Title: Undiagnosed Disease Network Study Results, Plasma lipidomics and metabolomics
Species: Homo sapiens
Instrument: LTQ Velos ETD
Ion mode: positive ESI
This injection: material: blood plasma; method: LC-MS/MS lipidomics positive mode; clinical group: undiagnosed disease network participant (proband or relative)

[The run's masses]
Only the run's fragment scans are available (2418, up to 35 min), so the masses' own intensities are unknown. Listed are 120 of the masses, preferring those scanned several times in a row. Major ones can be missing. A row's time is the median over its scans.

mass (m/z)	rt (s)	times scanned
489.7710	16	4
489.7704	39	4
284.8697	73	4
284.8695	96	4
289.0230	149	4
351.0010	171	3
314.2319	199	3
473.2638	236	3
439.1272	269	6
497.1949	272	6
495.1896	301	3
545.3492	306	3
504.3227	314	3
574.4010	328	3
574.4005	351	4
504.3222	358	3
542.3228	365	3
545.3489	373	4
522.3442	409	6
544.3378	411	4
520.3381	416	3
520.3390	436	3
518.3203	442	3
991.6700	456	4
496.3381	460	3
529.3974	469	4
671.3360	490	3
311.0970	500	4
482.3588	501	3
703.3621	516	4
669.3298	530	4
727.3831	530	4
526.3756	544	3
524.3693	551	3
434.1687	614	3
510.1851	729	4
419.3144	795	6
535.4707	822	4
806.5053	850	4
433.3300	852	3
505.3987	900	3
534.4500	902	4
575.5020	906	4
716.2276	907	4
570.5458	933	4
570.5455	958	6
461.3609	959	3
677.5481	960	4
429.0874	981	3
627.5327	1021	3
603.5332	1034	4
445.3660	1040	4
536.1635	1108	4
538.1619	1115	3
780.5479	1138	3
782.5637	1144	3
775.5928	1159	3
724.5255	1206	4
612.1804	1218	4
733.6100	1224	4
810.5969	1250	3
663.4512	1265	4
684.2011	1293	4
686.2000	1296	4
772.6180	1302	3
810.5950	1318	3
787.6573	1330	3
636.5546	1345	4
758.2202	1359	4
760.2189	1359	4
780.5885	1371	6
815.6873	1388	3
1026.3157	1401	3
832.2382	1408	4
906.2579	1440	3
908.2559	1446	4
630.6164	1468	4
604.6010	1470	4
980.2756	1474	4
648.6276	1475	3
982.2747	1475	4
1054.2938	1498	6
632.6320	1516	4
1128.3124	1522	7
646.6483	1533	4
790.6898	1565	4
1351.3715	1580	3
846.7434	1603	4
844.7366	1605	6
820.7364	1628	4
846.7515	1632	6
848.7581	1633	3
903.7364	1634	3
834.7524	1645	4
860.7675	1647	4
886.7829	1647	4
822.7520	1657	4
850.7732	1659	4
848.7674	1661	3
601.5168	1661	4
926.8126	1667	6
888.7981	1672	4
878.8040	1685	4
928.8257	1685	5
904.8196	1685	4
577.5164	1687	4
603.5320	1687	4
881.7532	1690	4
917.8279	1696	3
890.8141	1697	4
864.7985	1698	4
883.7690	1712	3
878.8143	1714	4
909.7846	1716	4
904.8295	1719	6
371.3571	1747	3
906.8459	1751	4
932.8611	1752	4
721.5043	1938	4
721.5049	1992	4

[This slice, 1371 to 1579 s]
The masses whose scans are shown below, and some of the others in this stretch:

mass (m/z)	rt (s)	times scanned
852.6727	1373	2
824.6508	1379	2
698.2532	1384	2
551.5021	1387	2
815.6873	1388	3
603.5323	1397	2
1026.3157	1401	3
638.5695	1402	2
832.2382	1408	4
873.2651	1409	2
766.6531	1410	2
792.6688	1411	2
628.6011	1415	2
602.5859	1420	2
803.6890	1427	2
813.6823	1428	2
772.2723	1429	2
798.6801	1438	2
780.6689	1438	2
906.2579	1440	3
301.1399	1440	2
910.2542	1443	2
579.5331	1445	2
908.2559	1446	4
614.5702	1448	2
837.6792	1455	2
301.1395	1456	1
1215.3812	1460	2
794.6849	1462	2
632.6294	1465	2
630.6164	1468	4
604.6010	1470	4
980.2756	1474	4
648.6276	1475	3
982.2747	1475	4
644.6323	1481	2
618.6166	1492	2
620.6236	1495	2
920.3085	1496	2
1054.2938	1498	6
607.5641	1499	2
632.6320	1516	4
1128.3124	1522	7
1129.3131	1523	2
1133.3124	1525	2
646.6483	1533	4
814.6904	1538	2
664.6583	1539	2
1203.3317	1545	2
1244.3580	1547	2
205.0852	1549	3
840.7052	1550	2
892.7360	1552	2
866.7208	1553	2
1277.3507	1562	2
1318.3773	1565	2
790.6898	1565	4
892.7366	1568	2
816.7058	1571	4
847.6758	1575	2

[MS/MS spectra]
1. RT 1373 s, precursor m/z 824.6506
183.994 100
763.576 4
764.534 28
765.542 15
Best ion formula, uncertain: C48H91NO7P+.

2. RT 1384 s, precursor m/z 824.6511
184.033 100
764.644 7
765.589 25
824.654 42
Best ion formula, uncertain: C48H91NO7P+. A better scan would help confirm this. Some main peaks are unassigned, so the spectrum may be mixed.

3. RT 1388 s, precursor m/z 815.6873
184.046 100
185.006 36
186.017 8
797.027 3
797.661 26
Best ion formula, uncertain: C47H94N2O6P+. The selected precursor is its M+2 isotope peak.

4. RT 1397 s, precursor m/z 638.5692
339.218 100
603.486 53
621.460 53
The ion is C39H76NO5+. A better scan would help confirm this. Some main peaks are unassigned, so the spectrum may be mixed.

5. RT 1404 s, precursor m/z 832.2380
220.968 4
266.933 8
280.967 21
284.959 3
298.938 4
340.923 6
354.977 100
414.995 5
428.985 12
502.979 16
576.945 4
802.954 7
Reads as siloxane background ion. A better scan would help confirm this.

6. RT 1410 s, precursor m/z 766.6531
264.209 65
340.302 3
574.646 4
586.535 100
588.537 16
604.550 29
The ion is C46H88NO7+. A better scan would help confirm this.

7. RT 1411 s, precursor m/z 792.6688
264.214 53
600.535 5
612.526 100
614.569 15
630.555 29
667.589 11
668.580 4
The ion is C48H90NO7+. A better scan would help confirm this. Some main peaks are unassigned, so the spectrum may be mixed.

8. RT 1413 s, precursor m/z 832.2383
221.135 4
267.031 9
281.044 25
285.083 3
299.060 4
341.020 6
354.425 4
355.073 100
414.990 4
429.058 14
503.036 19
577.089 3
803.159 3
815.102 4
Reads as siloxane background ion. A better scan would help confirm this.

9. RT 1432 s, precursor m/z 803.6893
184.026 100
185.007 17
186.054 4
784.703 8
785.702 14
Best ion formula, uncertain: C46H94N2O6P+. The selected precursor is its M+2 isotope peak.

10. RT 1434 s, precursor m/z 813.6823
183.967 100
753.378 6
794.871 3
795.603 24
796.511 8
Best ion formula, uncertain: C47H94N2O6P+. A better scan would help confirm this.

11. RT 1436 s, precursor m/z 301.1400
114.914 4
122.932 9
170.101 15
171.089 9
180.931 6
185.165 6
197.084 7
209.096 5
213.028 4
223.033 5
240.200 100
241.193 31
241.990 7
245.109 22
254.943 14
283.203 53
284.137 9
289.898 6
The ion is C16H22NaO4+. This ion alone may not settle the call.

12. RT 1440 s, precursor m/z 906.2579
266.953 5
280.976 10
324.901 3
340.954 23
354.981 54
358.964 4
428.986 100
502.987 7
Reads as siloxane background ion. A better scan would help confirm this.

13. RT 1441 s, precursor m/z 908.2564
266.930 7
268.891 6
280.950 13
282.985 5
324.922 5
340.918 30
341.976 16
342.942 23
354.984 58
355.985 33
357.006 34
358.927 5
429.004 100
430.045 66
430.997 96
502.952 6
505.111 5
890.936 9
Reads as siloxane background ion. A better scan would help confirm this.

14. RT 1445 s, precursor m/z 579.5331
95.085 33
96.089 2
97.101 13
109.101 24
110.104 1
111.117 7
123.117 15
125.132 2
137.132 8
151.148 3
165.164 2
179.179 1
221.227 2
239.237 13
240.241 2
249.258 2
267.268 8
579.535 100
Best ion formula, uncertain: C37H71O4+.
Fragment ions: 579.535 = C37H71O4+ precursor; 267.268 = C18H35O+; 249.258 = C18H33+; 239.237 = C16H31O+; 221.227 = C16H29+; 165.164 = C12H21+; 151.148 = C11H19+; 137.132 = C10H17+; 125.132 = C9H17+; 123.117 = C9H15+; 111.117 = C8H15+; 109.101 = C8H13+; 97.101 = C7H13+; 95.085 = C7H11+

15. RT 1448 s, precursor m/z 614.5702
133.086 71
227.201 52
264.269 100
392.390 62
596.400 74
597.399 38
Best ion formula, uncertain: C37H76NO5+. A better scan would help confirm this.

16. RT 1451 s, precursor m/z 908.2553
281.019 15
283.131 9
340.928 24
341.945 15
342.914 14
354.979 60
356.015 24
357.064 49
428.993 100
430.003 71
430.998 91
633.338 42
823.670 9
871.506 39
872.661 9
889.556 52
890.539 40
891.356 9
Reads as siloxane background ion. A better scan would help confirm this.

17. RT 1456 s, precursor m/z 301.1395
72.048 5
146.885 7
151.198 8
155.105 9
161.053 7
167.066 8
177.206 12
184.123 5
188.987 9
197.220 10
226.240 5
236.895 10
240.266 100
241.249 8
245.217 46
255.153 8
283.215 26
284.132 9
Best ion formula, uncertain: C16H22NaO4+. This ion alone may not settle the call.

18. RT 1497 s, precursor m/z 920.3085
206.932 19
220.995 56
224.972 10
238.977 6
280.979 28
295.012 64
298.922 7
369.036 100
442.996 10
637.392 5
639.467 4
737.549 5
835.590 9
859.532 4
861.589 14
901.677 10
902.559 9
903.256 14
Reads as siloxane background ion. A better scan would help confirm this.

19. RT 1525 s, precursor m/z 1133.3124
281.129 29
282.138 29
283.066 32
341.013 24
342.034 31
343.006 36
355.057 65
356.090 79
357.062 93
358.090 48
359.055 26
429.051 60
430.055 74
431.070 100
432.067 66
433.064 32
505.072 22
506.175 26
Reads as siloxane background ion. A better scan would help confirm this.

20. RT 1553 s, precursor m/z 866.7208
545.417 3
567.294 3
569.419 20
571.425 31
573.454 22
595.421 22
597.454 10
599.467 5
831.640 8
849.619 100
Best ion formula, uncertain: C55H96NO6+. Some main peaks are unassigned, so the spectrum may be mixed.

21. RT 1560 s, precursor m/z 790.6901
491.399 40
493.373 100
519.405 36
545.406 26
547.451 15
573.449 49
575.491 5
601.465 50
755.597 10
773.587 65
Best ion formula, uncertain: C49H92NO6+. Some main peaks are unassigned, so the spectrum may be mixed.

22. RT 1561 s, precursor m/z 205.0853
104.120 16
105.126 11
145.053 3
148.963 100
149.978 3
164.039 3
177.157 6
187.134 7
Best ion formula, uncertain: C12H13O3+. A better scan would help confirm this. Some main peaks are unassigned, so the spectrum may be mixed.

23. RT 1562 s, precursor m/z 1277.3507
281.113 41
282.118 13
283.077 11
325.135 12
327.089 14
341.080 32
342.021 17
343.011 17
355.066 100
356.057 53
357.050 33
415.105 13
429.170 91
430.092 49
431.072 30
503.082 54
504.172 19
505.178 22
Reads as siloxane background ion. A better scan would help confirm this.

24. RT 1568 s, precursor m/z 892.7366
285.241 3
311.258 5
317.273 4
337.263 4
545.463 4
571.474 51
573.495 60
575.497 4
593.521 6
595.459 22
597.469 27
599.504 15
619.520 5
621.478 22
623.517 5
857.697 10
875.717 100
The ion is C57H98NO6+.

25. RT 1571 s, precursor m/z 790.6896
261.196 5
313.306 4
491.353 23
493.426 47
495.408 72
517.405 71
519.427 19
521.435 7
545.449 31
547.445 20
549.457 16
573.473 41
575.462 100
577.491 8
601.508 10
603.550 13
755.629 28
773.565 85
Best ion formula, uncertain: C49H92NO6+.

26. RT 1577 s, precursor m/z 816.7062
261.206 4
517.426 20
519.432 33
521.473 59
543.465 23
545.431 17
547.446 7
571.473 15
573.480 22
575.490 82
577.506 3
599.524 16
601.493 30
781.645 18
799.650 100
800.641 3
Best ion formula, uncertain: C51H94NO6+.

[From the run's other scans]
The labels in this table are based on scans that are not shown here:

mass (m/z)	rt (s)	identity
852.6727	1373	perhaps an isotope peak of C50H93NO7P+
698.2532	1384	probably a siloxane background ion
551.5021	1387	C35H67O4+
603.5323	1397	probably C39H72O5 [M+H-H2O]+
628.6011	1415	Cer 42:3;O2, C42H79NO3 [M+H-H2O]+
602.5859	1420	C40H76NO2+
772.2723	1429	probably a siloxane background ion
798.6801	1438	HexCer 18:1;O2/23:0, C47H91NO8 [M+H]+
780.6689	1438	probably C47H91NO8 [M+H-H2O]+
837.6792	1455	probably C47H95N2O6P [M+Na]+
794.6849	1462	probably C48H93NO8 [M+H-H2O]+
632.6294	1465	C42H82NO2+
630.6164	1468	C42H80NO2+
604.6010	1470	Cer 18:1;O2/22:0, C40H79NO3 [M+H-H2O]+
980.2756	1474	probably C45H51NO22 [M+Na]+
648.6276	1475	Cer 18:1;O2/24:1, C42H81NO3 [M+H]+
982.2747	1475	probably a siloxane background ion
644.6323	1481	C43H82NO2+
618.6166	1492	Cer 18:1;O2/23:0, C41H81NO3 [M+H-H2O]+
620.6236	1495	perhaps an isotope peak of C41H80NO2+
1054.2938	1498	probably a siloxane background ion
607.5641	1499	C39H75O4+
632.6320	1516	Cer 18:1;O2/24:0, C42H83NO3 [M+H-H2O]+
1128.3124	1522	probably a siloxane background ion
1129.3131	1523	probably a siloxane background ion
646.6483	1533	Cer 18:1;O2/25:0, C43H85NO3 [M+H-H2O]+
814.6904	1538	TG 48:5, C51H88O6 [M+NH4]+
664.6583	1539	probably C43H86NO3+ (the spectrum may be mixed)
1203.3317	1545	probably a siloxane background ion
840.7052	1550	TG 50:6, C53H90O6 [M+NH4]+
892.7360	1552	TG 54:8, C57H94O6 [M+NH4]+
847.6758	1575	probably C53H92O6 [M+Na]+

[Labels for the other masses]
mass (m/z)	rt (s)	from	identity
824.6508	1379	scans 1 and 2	tentatively C48H91NO7P+
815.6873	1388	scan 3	perhaps an isotope peak of C47H94N2O6P+
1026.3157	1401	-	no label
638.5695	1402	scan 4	probably C39H76NO5+ (the spectrum may be mixed)
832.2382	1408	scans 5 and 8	probably a siloxane background ion
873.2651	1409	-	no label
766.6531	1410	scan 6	probably C46H88NO7+
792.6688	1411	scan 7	probably C48H90NO7+ (the spectrum may be mixed)
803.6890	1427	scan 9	perhaps an isotope peak of C46H94N2O6P+
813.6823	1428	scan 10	tentatively C47H94N2O6P+
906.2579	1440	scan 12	probably a siloxane background ion
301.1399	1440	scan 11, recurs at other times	probably C16H22NaO4+ (perhaps background, or a peak's tail)
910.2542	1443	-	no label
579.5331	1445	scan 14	tentatively C37H71O4+
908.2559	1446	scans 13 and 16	probably a siloxane background ion
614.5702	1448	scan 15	tentatively C37H76NO5+
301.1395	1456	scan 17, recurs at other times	tentatively C16H22NaO4+ (perhaps background, or a peak's tail)
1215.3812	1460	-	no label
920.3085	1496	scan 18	probably a siloxane background ion
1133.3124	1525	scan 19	probably a siloxane background ion
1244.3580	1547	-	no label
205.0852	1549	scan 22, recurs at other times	tentatively C12H13O3+ (the spectrum may be mixed) (perhaps background, or a peak's tail)
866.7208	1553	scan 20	tentatively C55H96NO6+ (the spectrum may be mixed)
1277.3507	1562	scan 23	probably a siloxane background ion
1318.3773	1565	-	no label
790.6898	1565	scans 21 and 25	tentatively C49H92NO6+ (the spectrum may be mixed)
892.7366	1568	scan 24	probably C57H98NO6+
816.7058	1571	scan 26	tentatively C51H94NO6+